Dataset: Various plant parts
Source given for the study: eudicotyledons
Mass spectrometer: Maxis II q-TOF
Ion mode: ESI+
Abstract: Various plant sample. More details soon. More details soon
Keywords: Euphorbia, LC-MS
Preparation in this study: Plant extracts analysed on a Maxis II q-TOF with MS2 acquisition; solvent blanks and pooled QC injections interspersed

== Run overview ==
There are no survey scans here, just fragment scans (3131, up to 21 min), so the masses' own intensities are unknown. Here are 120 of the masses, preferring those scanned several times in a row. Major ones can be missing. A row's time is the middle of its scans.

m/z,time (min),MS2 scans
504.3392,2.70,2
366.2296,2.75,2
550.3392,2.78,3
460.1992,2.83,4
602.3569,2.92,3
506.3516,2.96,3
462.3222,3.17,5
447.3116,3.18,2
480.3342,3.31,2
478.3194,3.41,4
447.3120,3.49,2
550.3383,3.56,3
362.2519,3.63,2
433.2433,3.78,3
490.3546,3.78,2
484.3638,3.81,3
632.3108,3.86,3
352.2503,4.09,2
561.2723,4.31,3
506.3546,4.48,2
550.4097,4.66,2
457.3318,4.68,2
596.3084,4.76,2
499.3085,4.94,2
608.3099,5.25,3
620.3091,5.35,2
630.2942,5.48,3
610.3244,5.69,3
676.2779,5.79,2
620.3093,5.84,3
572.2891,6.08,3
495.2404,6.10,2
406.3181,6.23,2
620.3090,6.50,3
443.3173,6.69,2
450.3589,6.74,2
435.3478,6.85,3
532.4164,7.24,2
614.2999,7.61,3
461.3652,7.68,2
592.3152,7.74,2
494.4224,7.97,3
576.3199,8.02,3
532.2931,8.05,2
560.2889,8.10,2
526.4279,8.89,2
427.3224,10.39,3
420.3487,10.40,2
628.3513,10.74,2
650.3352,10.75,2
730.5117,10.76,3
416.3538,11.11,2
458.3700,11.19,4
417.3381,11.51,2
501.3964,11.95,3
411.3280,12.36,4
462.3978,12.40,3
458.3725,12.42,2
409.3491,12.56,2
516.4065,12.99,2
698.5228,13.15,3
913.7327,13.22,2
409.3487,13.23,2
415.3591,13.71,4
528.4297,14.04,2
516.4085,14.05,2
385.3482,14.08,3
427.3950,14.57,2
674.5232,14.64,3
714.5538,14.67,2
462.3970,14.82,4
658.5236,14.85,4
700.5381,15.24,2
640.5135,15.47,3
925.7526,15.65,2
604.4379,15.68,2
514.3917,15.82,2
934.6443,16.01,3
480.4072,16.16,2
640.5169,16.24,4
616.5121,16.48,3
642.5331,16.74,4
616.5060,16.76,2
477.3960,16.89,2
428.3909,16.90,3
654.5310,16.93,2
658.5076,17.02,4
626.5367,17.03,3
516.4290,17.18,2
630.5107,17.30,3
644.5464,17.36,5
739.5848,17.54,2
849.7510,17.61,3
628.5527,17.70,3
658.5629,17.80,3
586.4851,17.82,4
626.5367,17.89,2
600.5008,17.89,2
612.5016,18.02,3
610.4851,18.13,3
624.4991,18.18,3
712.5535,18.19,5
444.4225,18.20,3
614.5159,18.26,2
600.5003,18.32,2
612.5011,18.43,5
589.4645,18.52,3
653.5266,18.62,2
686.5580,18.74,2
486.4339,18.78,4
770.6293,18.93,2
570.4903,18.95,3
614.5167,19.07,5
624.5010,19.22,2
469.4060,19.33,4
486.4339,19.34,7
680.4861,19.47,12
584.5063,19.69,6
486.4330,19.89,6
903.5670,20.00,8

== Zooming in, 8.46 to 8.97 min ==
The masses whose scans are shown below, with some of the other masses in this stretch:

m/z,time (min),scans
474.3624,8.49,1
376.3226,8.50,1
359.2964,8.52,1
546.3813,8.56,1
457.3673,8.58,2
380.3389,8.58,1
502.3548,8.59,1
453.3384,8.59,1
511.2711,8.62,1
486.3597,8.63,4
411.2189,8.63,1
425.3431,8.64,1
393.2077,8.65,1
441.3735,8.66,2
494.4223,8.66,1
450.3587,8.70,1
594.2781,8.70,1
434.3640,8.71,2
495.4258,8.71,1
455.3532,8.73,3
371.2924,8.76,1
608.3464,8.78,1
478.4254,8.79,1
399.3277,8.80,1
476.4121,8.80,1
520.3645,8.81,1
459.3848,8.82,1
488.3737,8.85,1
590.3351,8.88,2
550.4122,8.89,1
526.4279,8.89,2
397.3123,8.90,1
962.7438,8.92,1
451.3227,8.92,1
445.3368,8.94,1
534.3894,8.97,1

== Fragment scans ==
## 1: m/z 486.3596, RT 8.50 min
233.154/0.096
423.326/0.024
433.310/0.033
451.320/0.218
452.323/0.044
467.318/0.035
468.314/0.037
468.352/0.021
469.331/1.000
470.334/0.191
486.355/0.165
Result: Composition C30H48NO4+; not identified further. (p = 1.00). Likely class: Prenol lipids.
Fragment ions: 233.154 C15H21O2+; 451.320 C30H43O3+ (H2O + NH3 lost); 469.331 C30H45O4+ (NH3 lost); 486.355 precursor

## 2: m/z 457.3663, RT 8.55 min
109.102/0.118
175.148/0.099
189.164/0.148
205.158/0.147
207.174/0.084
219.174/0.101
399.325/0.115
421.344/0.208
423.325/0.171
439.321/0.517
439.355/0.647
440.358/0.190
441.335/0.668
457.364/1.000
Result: Likely formula C30H48O3 ([M+H]+, ion C30H49O3+). A better scan would help confirm this. (p = 0.82).
Fragment ions: 109.102 C8H13+; 205.158 C14H21O+; 207.174 C14H23O+; 219.174 C15H23O+; 399.325 C27H43O2+ (C3H6O lost); 423.325 C29H43O2+; 439.355 C30H47O2+ (H2O lost); 441.335 C29H45O3+ (CH4 lost); 457.364 precursor

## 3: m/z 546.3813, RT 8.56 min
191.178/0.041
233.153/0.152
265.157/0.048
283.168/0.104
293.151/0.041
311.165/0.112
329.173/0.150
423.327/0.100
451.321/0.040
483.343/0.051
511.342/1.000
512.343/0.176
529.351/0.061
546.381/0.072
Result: Best ion formula, uncertain: C32H52NO6+. (p = 0.81).
Fragment ions: 233.153 C15H21O2+; 265.157 C19H21O+; 283.168 C19H23O2+; 329.173 C20H25O4+; 423.327 C29H43O2+; 451.321 C30H43O3+; 511.342 C32H47O5+ (H2O + NH3 lost); 529.351 C32H49O6+ (NH3 lost); 546.381 precursor

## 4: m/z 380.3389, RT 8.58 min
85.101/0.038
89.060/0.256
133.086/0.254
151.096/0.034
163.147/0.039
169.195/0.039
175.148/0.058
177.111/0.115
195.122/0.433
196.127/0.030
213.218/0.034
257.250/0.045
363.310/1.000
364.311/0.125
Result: [M+NH4]+ of C20H42O5; probably 3,6,9,12-Tetraoxatetracosan-1-ol, CCCCCCCCCCCCOCCOCCOCCOCCO or a near isomer. (p = 0.73). Likely class: Organooxygen compounds.
Fragment ions: 195.122 C8H19O5+; 363.310 C20H43O5+ (NH3 lost)

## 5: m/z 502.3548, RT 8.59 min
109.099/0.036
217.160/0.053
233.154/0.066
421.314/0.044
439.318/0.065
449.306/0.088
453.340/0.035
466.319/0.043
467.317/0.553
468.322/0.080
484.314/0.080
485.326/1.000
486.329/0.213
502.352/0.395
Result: Likely formula C30H44O5 ([M+NH4]+, ion C30H48NO5+). (p = 0.84).
Fragment ions: 217.160 C15H21O+; 233.154 C15H21O2+; 449.306 C30H41O3+ (2 H2O + NH3 lost); 467.317 C30H43O4+ (H2O + NH3 lost); 485.326 C30H45O5+ (NH3 lost); 502.352 precursor

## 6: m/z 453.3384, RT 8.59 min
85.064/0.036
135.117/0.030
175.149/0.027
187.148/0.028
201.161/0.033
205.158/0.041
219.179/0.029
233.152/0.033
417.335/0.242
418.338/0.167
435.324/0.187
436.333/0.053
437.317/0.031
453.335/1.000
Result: Composition C30H45O3+; not identified further.

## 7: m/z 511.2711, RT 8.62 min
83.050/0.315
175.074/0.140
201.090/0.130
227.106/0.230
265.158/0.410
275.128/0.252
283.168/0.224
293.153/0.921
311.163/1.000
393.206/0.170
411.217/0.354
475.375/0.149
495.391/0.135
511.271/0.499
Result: Likely formula C30H38O7 ([M+H]+, ion C30H39O7+). (p = 0.87).
Fragment ions: 83.050 C5H7O+; 227.106 C15H15O2+; 265.158 C19H21O+; 275.128 C16H19O4+; 283.168 C19H23O2+; 293.153 C20H21O2+; 311.163 C20H23O3+; 393.206 C25H29O4+; 411.217 C25H31O5+; 511.271 precursor

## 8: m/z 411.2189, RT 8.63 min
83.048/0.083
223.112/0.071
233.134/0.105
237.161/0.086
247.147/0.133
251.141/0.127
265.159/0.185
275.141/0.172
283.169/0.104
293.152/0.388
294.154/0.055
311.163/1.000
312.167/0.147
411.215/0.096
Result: Best ion formula, uncertain: C25H31O5+. (p = 0.82).
Fragment ions: 83.048 C5H7O+; 223.112 C16H15O+; 247.147 C19H19+; 265.159 C19H21O+; 283.169 C19H23O2+; 293.152 C20H21O2+; 311.163 C20H23O3+; 411.215 precursor

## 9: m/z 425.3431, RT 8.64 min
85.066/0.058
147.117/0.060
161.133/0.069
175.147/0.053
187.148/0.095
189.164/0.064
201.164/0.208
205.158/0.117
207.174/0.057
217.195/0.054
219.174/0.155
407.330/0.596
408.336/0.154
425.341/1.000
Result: Composition C29H45O2+; not identified further. (p = 1.00).
Fragment ions: 147.117 C11H15+; 187.148 C14H19+; 201.164 C15H21+; 205.158 C14H21O+; 207.174 C14H23O+; 217.195 C16H25+; 219.174 C15H23O+; 407.330 C29H43O+ (H2O lost); 425.341 precursor

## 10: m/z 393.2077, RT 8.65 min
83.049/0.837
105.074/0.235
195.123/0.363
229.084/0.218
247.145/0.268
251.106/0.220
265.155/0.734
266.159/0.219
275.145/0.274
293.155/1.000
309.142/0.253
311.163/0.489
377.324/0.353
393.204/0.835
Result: Best ion formula, uncertain: C25H29O4+.

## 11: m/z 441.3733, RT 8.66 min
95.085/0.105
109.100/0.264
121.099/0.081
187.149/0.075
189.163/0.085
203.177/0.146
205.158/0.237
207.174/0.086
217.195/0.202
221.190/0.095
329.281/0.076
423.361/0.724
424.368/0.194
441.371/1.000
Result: Composition C30H49O2+; not identified further. (p = 1.00). Likely class: Prenol lipids. May be an in-source fragment.
Fragment ions: 95.085 C7H11+; 187.149 C14H19+; 205.158 C14H21O+; 207.174 C14H23O+; 217.195 C16H25+; 221.190 C15H25O+; 423.361 C30H47O+ (H2O lost); 441.371 precursor

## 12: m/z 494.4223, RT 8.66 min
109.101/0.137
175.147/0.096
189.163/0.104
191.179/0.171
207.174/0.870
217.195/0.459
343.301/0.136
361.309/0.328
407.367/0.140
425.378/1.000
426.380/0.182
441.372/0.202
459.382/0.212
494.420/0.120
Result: Likely formula C30H52O4 ([M+NH4]+, ion C30H56NO4+). (p = 0.98). Likely class: Prenol lipids.
Fragment ions: 109.101 C8H13+; 207.174 C14H23O+; 217.195 C16H25+; 361.309 C24H41O2+; 441.372 C30H49O2+ (2 H2O + NH3 lost); 459.382 C30H51O3+ (H2O + NH3 lost); 494.420 precursor

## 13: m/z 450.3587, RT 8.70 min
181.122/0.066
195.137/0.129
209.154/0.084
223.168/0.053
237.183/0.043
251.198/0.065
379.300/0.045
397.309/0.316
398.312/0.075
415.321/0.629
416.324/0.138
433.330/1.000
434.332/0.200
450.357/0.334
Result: Likely formula C27H44O4 ([M+NH4]+, ion C27H48NO4+). (p = 0.97).
Fragment ions: 181.122 C11H17O2+; 195.137 C12H19O2+; 209.154 C13H21O2+; 379.300 C27H39O+; 397.309 C27H41O2+ (2 H2O + NH3 lost); 415.321 C27H43O3+ (H2O + NH3 lost); 433.330 C27H45O4+ (NH3 lost); 450.357 precursor

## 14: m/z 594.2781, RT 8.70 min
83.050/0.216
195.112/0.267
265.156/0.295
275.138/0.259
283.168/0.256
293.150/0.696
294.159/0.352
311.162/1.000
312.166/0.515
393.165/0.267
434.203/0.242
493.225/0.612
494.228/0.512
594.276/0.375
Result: Small ions: 83.050 C5H7O+.

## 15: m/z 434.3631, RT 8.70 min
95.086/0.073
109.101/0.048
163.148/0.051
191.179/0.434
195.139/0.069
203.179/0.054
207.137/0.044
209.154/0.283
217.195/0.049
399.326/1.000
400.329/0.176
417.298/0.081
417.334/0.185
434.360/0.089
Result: Likely formula C27H44O3 ([M+NH4]+, ion C27H48NO3+). (p = 0.99).
Fragment ions: 95.086 C7H11+; 109.101 C8H13+; 195.139 C12H19O2+; 207.137 C13H19O2+; 209.154 C13H21O2+; 217.195 C16H25+; 399.326 C27H43O2+ (H2O + NH3 lost); 417.334 C27H45O3+ (NH3 lost); 434.360 precursor

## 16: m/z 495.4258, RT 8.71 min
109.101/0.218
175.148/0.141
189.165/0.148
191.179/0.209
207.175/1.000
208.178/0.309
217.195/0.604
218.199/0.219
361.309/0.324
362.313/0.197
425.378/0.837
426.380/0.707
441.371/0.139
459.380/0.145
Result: Likely formula C30H52O4 ([M+NH4]+, ion C30H56NO4+). The selected precursor is its M+1 isotope peak. (p = 0.87)

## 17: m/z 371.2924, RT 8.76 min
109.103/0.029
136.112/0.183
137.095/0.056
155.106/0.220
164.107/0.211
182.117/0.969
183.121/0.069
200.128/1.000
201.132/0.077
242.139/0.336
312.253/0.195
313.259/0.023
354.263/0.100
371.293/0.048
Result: Composition C20H39N2O4+; not identified further. (p = 1.00). Likely class: Fatty Acyls.
Fragment ions: 136.112 C9H14N+; 137.095 C9H13O+; 155.106 C9H15O2+; 164.107 C10H14NO+; 182.117 C10H16NO2+; 200.128 C10H18NO3+; 242.139 C12H20NO4+; 312.253 C18H34NO3+ (C2H5NO lost); 354.263 C20H36NO4+ (NH3 lost); 371.293 precursor

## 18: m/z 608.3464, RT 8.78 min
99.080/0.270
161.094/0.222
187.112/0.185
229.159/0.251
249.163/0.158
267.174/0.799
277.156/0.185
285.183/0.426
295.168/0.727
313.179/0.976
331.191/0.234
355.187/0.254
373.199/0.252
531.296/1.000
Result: Likely formula C32H46O10 ([M+NH4]+, ion C32H50NO10+). (p = 0.99). Likely class: Prenol lipids.
Fragment ions: 99.080 C6H11O+; 187.112 C13H15O+; 229.159 C16H21O+; 249.163 C19H21+; 267.174 C19H23O+; 295.168 C20H23O2+; 313.179 C20H25O3+; 331.191 C20H27O4+; 373.199 C22H29O5+; 531.296 C30H43O8+ (C2H7NO2 lost)

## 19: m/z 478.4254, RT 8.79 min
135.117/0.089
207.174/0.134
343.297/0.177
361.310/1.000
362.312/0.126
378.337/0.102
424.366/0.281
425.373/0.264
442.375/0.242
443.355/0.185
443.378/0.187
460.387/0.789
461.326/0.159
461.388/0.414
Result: Unassigned.

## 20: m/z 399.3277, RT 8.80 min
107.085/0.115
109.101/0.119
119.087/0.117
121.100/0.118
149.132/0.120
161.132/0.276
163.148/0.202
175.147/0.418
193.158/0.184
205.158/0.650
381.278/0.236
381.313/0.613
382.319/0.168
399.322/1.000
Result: Small ions: 109.101 C8H13+, 107.085 C8H11+.

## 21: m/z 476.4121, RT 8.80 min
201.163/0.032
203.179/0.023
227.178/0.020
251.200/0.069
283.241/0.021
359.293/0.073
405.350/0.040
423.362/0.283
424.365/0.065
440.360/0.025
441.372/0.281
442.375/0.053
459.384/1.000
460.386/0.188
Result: Composition C30H54NO3+; not identified further. (p = 1.00).
Fragment ions: 251.200 C16H27O2+; 359.293 C24H39O2+; 405.350 C30H45+; 423.362 C30H47O+ (2 H2O + NH3 lost); 441.372 C30H49O2+ (H2O + NH3 lost); 459.384 C30H51O3+ (NH3 lost)

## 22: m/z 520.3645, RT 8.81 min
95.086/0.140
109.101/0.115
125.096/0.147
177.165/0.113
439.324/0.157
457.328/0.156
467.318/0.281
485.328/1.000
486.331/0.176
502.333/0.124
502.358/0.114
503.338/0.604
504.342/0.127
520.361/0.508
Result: Likely formula C30H46O6 ([M+NH4]+, ion C30H50NO6+). (p = 0.88).
Fragment ions: 95.086 C7H11+; 109.101 C8H13+; 125.096 C8H13O+; 485.328 C30H45O5+ (H2O + NH3 lost); 503.338 C30H47O6+ (NH3 lost); 520.361 precursor
Chance of each structure for C30H46O6 [M+NH4]+: ilexgeninA, CC1CCC2(C(=O)O)CCC3(C)C(=CCC4C5(C)CCC(O)C(C)(C(=O)O)C5CCC43C)C2C1(C)O (0.08); Medicagenic acid, CC1(C)CCC2(C(=O)O)CCC3(C)C(=CCC4C5(C)CC(O)C(O)C(C)(C(=O)O)C5CCC43C)C2C1 (0.05); 1-Hydroxy-2-oxopomolic acid, CC1CCC2(C(=O)O)CCC3(C)C(=CCC4C5(C)C(O)C(=O)C(O)C(C)(C)C5CCC43C)C2C1(C)O (0.03); none of these (0.84)

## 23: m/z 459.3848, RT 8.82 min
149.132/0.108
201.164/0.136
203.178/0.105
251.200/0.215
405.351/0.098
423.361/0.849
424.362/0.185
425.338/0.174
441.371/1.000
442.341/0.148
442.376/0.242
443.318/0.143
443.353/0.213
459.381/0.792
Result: Composition C30H51O3+; not identified further. (p = 1.00).
Fragment ions: 201.164 C15H21+; 251.200 C16H27O2+; 405.351 C30H45+ (3 H2O lost); 423.361 C30H47O+ (2 H2O lost); 441.371 C30H49O2+ (H2O lost); 443.353 C29H47O3+ (CH4 lost); 459.381 precursor

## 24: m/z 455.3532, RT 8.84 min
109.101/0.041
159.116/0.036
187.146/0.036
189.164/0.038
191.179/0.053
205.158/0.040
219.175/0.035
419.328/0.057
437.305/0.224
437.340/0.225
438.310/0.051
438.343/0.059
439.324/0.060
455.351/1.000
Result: Composition C30H47O3+; not identified further. (p = 0.99).
Fragment ions: 109.101 C8H13+; 159.116 C12H15+; 205.158 C14H21O+; 219.175 C15H23O+; 437.340 C30H45O2+ (H2O lost); 455.351 precursor
Chance of each structure for C30H46O3 [M+H]+: Abruslactone A, CC12CC(OC1=O)C1(C)CCC3(C)C(=CCC4C5(C)CCC(O)C(C)(C)C5CCC43C)C1C2 (0.06); CC1(C)CCC23CCC4(C)C(=CCC5C6(C)CCC(O)C(C)(C)C6CCC54C)C2C1OC3=O (0.05); fatsicarpain D, CC1(C)CCC2(C(=O)O)CCC3(C)C(=CC=C4C5(C)CCC(O)C(C)(C)C5CCC43C)C2C1 (0.03); none of these (0.86)

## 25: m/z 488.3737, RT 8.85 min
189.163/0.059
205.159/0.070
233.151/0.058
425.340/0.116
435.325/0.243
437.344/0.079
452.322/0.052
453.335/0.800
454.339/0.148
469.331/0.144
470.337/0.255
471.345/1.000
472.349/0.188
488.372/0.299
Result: Likely formula C30H46O4 ([M+NH4]+, ion C30H50NO4+). (p = 0.97).
Fragment ions: 205.159 C14H21O+; 425.340 C29H45O2+ (CH5NO2 lost); 435.325 C30H43O2+ (2 H2O + NH3 lost); 453.335 C30H45O3+ (H2O + NH3 lost); 470.337 C30H46O4+•; 471.345 C30H47O4+ (NH3 lost); 488.372 precursor

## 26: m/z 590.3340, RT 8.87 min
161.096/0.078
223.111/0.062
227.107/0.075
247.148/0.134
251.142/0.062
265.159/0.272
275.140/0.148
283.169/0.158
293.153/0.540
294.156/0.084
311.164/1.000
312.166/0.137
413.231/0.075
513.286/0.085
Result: Likely formula C32H44O9 ([M+NH4]+, ion C32H48NO9+). (p = 1.00). Likely class: Prenol lipids.
Fragment ions: 161.096 C11H13O+; 223.111 C16H15O+; 227.107 C15H15O2+; 247.148 C19H19+; 251.142 C18H19O+; 265.159 C19H21O+; 283.169 C19H23O2+; 293.153 C20H21O2+; 311.164 C20H23O3+; 413.231 C25H33O5+; 513.286 C30H41O7+ (C2H7NO2 lost)

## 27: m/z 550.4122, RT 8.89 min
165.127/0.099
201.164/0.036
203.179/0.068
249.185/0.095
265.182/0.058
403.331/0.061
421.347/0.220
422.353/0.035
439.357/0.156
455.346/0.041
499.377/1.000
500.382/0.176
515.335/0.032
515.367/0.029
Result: Likely formula C32H52O6 ([M+NH4]+, ion C32H56NO6+).

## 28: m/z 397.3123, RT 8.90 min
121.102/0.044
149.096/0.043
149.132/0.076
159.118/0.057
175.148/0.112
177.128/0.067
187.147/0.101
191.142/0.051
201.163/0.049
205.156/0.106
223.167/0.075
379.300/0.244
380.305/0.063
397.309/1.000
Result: Composition C27H41O2+; not identified further. (p = 1.00).
Fragment ions: 149.096 C10H13O+; 177.128 C12H17O+; 201.163 C15H21+; 379.300 C27H39O+ (H2O lost); 397.309 precursor

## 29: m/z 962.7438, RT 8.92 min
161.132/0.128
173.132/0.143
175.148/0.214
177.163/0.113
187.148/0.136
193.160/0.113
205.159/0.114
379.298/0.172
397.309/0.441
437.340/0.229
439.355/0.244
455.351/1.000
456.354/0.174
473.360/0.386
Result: Small ions: 173.132 C13H17+.

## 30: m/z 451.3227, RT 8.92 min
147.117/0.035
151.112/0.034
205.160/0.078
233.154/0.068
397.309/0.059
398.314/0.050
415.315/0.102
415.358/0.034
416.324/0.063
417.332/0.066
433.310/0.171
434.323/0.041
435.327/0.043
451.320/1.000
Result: Best ion formula, uncertain: C30H43O3+.

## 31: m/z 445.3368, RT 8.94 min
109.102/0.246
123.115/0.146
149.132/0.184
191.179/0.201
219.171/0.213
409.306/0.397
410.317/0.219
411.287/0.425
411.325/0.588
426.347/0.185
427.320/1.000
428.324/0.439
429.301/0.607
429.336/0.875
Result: Small ions: 109.102 C8H13+.

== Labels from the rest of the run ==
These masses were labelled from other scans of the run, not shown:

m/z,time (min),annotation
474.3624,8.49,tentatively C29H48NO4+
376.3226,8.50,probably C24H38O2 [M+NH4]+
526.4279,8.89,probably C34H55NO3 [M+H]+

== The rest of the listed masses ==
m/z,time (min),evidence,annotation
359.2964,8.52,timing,probably [M+H]+ of the molecule that gives 376.3226 (C24H38O2)
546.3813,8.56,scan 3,tentatively C32H52NO6+
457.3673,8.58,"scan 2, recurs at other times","probably C30H48O3 [M+H]+ (perhaps background, or a peak's tail)"
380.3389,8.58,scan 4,"likely 3,6,9,12-Tetraoxatetracosan-1-ol or an isomer, C20H42O5 [M+NH4]+, usually a lab contaminant"
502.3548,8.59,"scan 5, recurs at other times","probably C30H44O5 [M+NH4]+ (perhaps background, or a peak's tail)"
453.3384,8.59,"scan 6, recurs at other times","probably C30H45O3+ (perhaps background, or a peak's tail)"
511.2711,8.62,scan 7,probably C30H38O7 [M+H]+
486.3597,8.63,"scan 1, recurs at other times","C30H48NO4+ (perhaps background, or a peak's tail)"
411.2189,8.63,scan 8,tentatively C25H31O5+
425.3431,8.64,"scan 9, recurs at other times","C29H45O2+ (perhaps background, or a peak's tail)"
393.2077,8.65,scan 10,tentatively C25H29O4+
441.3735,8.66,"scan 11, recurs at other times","C30H49O2+ (perhaps background, or a peak's tail)"
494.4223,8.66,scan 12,probably C30H52O4 [M+NH4]+
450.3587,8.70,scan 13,probably C27H44O4 [M+NH4]+
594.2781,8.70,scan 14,not assigned
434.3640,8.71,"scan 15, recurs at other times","probably C27H44O3 [M+NH4]+ (perhaps background, or a peak's tail)"
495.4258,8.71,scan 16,perhaps an isotope peak of C30H56NO4+
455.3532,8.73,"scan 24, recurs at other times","C30H47O3+ (perhaps background, or a peak's tail)"
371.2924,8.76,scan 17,C20H39N2O4+
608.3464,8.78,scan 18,probably C32H46O10 [M+NH4]+
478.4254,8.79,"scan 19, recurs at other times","not assigned (perhaps background, or a peak's tail)"
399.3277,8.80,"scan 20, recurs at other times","not assigned (perhaps background, or a peak's tail)"
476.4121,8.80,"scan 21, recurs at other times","C30H54NO3+ (perhaps background, or a peak's tail)"
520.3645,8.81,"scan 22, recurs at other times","probably C30H46O6 [M+NH4]+ (perhaps background, or a peak's tail)"
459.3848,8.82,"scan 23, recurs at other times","C30H51O3+ (perhaps background, or a peak's tail)"
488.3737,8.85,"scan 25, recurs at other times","probably C30H46O4 [M+NH4]+ (perhaps background, or a peak's tail)"
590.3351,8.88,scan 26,probably C32H44O9 [M+NH4]+
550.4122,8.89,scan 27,probably C32H52O6 [M+NH4]+
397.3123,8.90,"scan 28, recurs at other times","C27H41O2+ (perhaps background, or a peak's tail)"
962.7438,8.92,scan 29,not assigned
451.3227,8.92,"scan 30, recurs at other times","tentatively C30H43O3+ (perhaps background, or a peak's tail)"
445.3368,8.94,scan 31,not assigned
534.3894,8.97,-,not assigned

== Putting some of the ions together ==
- At 8.50 min, 2 masses probably come from one molecule, C24H38O2: 376.3226 [M+NH4]+ and 359.2964 [M+H]+.